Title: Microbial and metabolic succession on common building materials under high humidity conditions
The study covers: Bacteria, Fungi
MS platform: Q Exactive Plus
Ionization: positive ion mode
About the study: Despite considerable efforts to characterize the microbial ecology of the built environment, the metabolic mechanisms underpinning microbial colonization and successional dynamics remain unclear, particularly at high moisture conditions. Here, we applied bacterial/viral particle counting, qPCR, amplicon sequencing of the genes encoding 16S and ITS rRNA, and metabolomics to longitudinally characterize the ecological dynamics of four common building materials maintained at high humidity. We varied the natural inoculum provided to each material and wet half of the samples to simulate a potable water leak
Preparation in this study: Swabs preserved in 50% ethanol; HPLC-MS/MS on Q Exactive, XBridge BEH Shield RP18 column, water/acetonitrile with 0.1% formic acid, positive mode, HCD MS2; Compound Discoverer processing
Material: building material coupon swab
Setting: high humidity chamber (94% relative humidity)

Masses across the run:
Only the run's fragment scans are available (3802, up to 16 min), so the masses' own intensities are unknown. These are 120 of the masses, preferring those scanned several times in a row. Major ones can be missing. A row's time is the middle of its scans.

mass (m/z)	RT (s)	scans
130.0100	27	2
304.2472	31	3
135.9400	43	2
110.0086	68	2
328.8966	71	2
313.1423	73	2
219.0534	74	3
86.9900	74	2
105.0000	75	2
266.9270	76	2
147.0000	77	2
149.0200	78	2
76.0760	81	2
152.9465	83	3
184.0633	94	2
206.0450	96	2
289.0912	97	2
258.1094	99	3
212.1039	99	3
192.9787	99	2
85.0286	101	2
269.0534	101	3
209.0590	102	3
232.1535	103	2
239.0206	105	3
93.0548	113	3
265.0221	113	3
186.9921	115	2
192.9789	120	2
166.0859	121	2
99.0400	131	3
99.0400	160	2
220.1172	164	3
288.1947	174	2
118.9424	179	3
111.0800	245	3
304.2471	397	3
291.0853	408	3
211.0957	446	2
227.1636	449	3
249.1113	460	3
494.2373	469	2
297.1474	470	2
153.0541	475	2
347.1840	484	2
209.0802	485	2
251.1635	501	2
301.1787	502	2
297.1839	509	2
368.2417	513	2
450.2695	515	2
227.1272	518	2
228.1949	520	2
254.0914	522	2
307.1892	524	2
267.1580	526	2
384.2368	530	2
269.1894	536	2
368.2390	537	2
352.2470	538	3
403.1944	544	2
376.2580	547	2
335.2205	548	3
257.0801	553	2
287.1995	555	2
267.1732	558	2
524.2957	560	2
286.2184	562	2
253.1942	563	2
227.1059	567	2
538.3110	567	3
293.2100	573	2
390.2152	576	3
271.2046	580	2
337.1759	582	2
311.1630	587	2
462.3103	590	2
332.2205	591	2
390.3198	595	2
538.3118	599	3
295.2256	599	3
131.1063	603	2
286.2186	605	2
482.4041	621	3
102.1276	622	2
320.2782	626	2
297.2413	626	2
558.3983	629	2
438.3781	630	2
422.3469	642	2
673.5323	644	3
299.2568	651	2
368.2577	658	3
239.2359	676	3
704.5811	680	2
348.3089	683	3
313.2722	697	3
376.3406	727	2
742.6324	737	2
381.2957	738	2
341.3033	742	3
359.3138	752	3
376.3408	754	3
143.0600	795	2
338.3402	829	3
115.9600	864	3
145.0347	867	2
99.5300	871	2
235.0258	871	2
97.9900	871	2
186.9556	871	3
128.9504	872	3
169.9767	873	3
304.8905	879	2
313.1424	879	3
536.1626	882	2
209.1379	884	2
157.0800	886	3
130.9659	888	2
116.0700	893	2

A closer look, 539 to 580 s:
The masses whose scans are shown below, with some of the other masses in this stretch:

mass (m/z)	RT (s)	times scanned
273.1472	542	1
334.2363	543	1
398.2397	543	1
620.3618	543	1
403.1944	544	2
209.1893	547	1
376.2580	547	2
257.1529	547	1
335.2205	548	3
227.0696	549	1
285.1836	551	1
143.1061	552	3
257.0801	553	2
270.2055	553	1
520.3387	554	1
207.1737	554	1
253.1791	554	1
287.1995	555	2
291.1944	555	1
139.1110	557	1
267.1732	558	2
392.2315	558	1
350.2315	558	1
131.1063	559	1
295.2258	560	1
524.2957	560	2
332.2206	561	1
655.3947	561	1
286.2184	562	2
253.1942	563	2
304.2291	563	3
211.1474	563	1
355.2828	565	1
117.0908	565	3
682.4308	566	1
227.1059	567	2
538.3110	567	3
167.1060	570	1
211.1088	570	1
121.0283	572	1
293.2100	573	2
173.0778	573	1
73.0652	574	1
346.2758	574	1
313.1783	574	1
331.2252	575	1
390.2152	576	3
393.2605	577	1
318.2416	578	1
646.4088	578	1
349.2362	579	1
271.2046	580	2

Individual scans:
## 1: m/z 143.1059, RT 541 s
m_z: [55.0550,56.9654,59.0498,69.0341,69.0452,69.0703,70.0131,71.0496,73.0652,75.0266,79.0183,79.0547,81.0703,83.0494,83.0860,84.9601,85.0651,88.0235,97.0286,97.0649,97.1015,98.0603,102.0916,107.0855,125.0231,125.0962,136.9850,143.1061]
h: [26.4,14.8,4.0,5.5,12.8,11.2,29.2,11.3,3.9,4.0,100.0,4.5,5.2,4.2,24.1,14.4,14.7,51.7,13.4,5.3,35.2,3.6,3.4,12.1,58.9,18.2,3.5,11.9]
Likely formula C8H14O2 ([M+H]+, ion C8H15O2+). Some main peaks are unassigned, so the spectrum may be mixed.

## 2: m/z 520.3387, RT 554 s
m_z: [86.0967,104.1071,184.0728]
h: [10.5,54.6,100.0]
lysophosphatidylcholine; LPC 18:2; C26H50NO7P; [M+H]+.
Peaks: 86.0967 C5H12N+; 104.1071 C5H14NO+; 184.0728 C5H15NO4P+

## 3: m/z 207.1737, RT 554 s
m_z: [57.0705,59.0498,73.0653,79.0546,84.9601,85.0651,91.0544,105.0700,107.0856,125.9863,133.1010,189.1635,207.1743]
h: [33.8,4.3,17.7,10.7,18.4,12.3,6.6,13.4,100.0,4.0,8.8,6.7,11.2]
The ion is C14H23O+.
Peaks: 57.0705 C4H9+; 59.0498 C3H7O+; 73.0653 C4H9O+; 79.0546 C6H7+; 85.0651 C5H9O+; 91.0544 C7H7+; 105.0700 C8H9+; 107.0856 C8H11+; 133.1010 C10H13+; 189.1635 C14H21+; 207.1743 C14H23O+ (precursor)

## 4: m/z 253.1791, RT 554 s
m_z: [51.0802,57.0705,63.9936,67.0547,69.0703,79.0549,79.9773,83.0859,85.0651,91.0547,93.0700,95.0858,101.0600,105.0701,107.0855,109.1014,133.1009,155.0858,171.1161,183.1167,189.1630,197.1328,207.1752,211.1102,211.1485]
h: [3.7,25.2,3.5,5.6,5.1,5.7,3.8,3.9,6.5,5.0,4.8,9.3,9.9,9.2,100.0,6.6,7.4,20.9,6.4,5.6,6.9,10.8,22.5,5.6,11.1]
Likely formula C15H24O3 ([M+H]+, ion C15H25O3+).
Peaks: 57.0705 C4H9+; 67.0547 C5H7+; 69.0703 C5H9+; 79.0549 C6H7+; 85.0651 C5H9O+; 91.0547 C7H7+; 93.0700 C7H9+; 95.0858 C7H11+; 101.0600 C5H9O2+; 105.0701 C8H9+; 107.0855 C8H11+; 109.1014 C8H13+; 133.1009 C10H13+; 155.0858 C12H11+; 171.1161 C13H15+; 183.1167 C14H15+; 189.1630 C14H21+; 207.1752 C14H23O+

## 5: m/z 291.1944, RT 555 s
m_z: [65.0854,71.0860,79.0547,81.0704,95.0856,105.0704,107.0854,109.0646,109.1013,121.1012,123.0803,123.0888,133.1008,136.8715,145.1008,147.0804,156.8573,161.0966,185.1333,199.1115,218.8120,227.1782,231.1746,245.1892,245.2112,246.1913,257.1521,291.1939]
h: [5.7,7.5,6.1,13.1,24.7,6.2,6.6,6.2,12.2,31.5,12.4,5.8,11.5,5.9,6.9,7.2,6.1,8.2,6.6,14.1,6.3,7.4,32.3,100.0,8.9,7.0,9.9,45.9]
The ion is C18H27O3+.
Peaks: 71.0860 C5H11+; 79.0547 C6H7+; 81.0704 C6H9+; 95.0856 C7H11+; 105.0704 C8H9+; 107.0854 C8H11+; 109.0646 C7H9O+; 109.1013 C8H13+; 121.1012 C9H13+; 123.0803 C8H11O+; 133.1008 C10H13+; 145.1008 C11H13+; 147.0804 C10H11O+; 161.0966 C11H13O+; 185.1333 C14H17+; 227.1782 C17H23+; 231.1746 C16H23O+; 245.1892 C17H25O+; 257.1521 C17H21O2+; 291.1939 C18H27O3+ (precursor)

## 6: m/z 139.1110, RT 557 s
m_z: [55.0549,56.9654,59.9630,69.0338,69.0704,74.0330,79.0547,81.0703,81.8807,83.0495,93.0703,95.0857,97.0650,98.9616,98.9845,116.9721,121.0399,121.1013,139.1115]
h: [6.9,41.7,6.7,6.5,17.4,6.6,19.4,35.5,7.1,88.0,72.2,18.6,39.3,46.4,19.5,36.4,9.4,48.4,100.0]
The ion is C9H15O+.
Peaks: 55.0549 C4H7+; 69.0338 C4H5O+; 69.0704 C5H9+; 79.0547 C6H7+; 81.0703 C6H9+; 83.0495 C5H7O+; 93.0703 C7H9+; 95.0857 C7H11+; 97.0650 C6H9O+; 121.1013 C9H13+; 139.1115 C9H15O+ (precursor)

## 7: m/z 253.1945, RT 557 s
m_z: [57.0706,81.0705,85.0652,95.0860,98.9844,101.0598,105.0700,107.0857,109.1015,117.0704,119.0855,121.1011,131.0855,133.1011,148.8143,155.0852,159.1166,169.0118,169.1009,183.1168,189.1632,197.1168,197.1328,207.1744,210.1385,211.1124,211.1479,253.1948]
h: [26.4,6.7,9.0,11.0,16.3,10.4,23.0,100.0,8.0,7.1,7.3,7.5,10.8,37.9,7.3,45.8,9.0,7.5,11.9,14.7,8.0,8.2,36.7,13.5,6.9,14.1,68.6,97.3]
The ion is C19H25+.
Peaks: 57.0706 C4H9+; 81.0705 C6H9+; 95.0860 C7H11+; 105.0700 C8H9+; 107.0857 C8H11+; 109.1015 C8H13+; 117.0704 C9H9+; 119.0855 C9H11+; 121.1011 C9H13+; 131.0855 C10H11+; 133.1011 C10H13+; 155.0852 C12H11+; 159.1166 C12H15+; 169.1009 C13H13+; 183.1168 C14H15+; 189.1632 C14H21+; 197.1328 C15H17+; 211.1479 C16H19+; 253.1948 C19H25+ (precursor)

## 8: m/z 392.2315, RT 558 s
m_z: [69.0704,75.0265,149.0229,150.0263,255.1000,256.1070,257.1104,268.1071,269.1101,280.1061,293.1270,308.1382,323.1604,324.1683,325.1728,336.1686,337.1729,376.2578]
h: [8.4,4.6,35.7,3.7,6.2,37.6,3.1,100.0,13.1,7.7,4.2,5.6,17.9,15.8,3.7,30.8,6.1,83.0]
Likely formula C24H29N3O2 ([M+H]+, ion C24H30N3O2+). Class: Carboxylic acids and derivatives.
Peaks: 69.0704 C5H9+; 256.1070 C14H14N3O2+; 268.1071 C15H14N3O2+; 280.1061 C16H14N3O2+; 293.1270 C18H17N2O2+; 308.1382 C18H18N3O2+; 323.1604 C19H21N3O2+•; 324.1683 C19H22N3O2+; 336.1686 C20H22N3O2+
Structure candidates for C24H29N3O2 [M+H]+, most likely first: isoechinulin A, C=CC(C)(C)c1[nH]c2ccc(CC=C(C)C)cc2c1C=C1NC(=O)C(C)NC1=O 10%; Neoechinulin D, C=CC(C)(C)c1[nH]c2cc(CC=C(C)C)ccc2c1C=C1N=C(O)C(C)N=C1O 4%; other 86%

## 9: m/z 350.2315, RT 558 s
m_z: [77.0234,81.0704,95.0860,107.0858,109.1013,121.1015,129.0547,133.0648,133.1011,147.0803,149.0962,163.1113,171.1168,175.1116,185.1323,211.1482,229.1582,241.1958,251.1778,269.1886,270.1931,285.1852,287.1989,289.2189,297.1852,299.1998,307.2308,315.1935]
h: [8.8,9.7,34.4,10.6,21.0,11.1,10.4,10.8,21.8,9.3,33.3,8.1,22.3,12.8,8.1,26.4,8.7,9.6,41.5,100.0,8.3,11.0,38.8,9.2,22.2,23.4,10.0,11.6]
Likely formula C20H28O4 ([M+NH4]+, ion C20H32NO4+). Class: Prenol lipids.
Peaks: 77.0234 C2H5O3+; 81.0704 C6H9+; 95.0860 C7H11+; 107.0858 C8H11+; 109.1013 C8H13+; 121.1015 C9H13+; 129.0547 C6H9O3+; 133.0648 C9H9O+; 133.1011 C10H13+; 147.0803 C10H11O+; 149.0962 C10H13O+; 163.1113 C11H15O+; 171.1168 C13H15+; 175.1116 C12H15O+; 185.1323 C14H17+; 229.1582 C16H21O+; 241.1958 C18H25+; 251.1778 C19H23+; 269.1886 C19H25O+; 285.1852 C19H25O2+; 287.1989 C19H27O2+; 297.1852 C20H25O2+; 315.1935 C20H27O3+
Structure candidates for C20H28O4 [M+NH4]+, most likely first: CC(C)c1ccc2c(c1)C(OO)CC1C(C)(C(=O)O)CCCC21C 6%; CC(C)(O)c1ccc2c(c1)C(O)CC1C(C)(C(=O)O)CCCC21C 6%; other 88%

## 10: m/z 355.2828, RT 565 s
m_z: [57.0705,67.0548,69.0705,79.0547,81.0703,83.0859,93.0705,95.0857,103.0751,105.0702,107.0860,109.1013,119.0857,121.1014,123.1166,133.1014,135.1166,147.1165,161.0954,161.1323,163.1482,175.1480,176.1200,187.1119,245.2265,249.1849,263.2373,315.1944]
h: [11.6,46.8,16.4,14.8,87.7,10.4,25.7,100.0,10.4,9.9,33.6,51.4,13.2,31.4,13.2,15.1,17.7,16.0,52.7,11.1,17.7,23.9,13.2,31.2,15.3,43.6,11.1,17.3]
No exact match. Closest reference: MG 18:3 ([M+H]+ 353.2686), shifted by +2.0157 (+H2). 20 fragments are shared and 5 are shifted. So [M+H]+ of C21H38O4. The scaffold is a hypothesis.
Peaks: 57.0705 C4H9+; 67.0548 C5H7+; 69.0705 C5H9+; 79.0547 C6H7+; 81.0703 C6H9+; 83.0859 C6H11+; 93.0705 C7H9+; 95.0857 C7H11+; 105.0702 C8H9+; 107.0860 C8H11+; 109.1013 C8H13+; 119.0857 C9H11+; 121.1014 C9H13+; 123.1166 C9H15+; 133.1014 C10H13+; 135.1166 C10H15+; 147.1165 C11H15+; 161.1323 C12H17+; 163.1482 C12H19+; 175.1480 C13H19+; 245.2265 C18H29+; 263.2373 C18H31O+

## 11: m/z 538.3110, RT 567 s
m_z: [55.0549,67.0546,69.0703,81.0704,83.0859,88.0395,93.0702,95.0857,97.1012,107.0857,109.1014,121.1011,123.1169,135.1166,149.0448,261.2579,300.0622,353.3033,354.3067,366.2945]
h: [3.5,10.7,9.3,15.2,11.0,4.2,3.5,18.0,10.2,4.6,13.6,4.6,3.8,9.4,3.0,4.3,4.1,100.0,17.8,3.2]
The ion is C25H49NO9P+.
Peaks: 67.0546 C5H7+; 69.0703 C5H9+; 81.0704 C6H9+; 83.0859 C6H11+; 88.0395 C3H6NO2+; 95.0857 C7H11+; 97.1012 C7H13+; 107.0857 C8H11+; 109.1014 C8H13+; 121.1011 C9H13+; 135.1166 C10H15+; 261.2579 C19H33+; 353.3033 C22H41O3+

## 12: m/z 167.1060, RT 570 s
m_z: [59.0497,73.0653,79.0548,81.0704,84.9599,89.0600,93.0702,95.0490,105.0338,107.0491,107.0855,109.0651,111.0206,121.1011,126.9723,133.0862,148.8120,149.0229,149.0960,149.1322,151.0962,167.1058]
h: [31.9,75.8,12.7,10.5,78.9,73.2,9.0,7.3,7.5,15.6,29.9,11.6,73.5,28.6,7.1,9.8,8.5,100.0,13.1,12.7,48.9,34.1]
The ion is C10H15O2+.

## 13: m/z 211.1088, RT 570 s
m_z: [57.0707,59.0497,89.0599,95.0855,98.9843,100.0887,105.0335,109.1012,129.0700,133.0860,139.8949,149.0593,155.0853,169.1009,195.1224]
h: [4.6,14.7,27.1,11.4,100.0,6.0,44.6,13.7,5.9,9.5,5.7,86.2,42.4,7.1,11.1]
Likely formula C8H19O4P ([M+H]+, ion C8H20O4P+).

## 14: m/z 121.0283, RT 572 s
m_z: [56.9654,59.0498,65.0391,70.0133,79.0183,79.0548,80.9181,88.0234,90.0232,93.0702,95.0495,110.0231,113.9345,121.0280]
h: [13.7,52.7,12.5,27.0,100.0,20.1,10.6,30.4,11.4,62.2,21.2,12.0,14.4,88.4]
Ion formula probably C7H5O2+. A better scan would help confirm this. Some main peaks are unassigned, so the spectrum may be mixed.

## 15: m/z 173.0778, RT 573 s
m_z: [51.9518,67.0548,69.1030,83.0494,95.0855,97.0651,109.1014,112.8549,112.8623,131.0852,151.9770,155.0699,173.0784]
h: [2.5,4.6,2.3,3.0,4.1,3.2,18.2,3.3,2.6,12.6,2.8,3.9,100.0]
Ion formula probably C6H14NaO4+. A better scan would help confirm this.

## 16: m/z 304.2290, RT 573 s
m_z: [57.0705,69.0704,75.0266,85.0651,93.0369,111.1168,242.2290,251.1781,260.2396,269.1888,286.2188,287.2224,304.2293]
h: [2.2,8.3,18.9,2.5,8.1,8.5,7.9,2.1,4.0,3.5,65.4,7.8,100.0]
Mass differences fit H2O to 286.2188. Low-mass fragments fit 111.1168 C8H15+, 69.0704 C5H9+. Ranked ion formulas (unconfirmed): C16H34NO2S+, score 0.45. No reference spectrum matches.

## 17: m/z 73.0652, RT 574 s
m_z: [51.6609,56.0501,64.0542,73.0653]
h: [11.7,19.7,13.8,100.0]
The ion is C4H9O+. A better scan would help confirm this.

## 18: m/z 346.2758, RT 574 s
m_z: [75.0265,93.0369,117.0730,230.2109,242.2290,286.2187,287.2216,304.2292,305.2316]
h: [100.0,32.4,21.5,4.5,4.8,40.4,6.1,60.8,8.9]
Mass differences fit C3H6 to 304.2292. Ranked ion formulas (unconfirmed): C19H40NO2S+, score 0.19. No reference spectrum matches.

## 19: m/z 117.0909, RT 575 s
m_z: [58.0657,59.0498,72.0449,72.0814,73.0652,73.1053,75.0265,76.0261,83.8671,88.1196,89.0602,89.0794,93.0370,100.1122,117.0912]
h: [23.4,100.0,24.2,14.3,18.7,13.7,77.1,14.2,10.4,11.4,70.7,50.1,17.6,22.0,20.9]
Ion formula probably C6H13O2+. May be an in-source fragment. Some main peaks are unassigned, so the spectrum may be mixed.

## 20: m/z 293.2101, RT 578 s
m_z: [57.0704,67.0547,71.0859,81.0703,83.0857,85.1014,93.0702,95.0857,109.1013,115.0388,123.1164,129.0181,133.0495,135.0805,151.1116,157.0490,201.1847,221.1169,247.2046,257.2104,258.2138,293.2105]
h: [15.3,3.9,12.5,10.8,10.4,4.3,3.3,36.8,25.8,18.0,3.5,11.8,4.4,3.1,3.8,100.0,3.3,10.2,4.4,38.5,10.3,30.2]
The ion is C18H29O3+. A better scan would help confirm this.

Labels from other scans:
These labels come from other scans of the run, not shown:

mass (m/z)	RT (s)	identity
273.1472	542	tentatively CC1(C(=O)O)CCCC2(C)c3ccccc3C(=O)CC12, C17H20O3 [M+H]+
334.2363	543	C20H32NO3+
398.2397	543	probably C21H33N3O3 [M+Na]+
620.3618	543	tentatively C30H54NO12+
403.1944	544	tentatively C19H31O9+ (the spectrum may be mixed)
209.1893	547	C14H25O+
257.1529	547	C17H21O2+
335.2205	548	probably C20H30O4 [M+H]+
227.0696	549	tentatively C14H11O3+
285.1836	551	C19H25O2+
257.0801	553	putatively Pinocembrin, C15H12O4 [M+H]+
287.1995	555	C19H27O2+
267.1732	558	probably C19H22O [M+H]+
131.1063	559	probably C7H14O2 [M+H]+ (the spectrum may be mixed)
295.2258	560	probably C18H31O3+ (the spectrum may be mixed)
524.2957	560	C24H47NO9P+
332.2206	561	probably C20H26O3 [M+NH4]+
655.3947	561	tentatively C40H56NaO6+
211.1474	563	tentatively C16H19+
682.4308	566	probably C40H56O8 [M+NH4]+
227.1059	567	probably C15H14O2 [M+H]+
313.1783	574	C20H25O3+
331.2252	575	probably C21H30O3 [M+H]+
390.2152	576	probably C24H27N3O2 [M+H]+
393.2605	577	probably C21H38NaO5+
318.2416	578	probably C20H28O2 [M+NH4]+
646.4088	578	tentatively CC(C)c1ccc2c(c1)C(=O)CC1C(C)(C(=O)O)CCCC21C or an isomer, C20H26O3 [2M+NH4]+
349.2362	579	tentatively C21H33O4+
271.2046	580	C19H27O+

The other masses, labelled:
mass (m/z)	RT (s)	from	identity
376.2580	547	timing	probably [M+H]+ of the molecule that gives 398.2397 (C21H33N3O3)
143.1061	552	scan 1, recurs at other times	probably C8H14O2 [M+H]+ (the spectrum may be mixed) (perhaps background, or a peak's tail)
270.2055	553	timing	probably [M+NH4]+ of the molecule that gives 253.1791 (C15H24O3)
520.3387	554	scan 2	LPC 18:2, C26H50NO7P [M+H]+
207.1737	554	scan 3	C14H23O+
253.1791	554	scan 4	probably C15H24O3 [M+H]+
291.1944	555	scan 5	C18H27O3+
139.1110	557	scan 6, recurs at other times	C9H15O+ (perhaps background, or a peak's tail)
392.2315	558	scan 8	probably C24H29N3O2 [M+H]+
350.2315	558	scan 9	probably C20H28O4 [M+NH4]+
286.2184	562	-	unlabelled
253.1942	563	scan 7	C19H25+
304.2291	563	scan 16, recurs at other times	unlabelled (perhaps background, or a peak's tail)
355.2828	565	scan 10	probably C21H38O4 [M+H]+
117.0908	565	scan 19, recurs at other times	tentatively C6H13O2+ (the spectrum may be mixed) (perhaps background, or a peak's tail)
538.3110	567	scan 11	C25H49NO9P+
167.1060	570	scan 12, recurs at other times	probably C10H15O2+ (perhaps background, or a peak's tail)
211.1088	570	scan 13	probably C8H19O4P [M+H]+
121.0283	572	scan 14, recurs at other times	tentatively C7H5O2+ (the spectrum may be mixed) (perhaps background, or a peak's tail)
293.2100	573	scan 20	probably C18H29O3+
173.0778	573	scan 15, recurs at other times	tentatively C6H14NaO4+ (perhaps background, or a peak's tail)
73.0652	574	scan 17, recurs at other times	probably C4H9O+ (perhaps background, or a peak's tail)
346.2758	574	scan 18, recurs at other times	unlabelled (perhaps background, or a peak's tail)

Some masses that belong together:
- At 543 s, 2 masses probably come from one molecule, C21H33N3O3: 398.2397 [M+Na]+ and 376.2580 [M+H]+.
- At 554 s, 2 masses probably come from one molecule, C15H24O3: 253.1791 [M+H]+ and 270.2055 [M+NH4]+.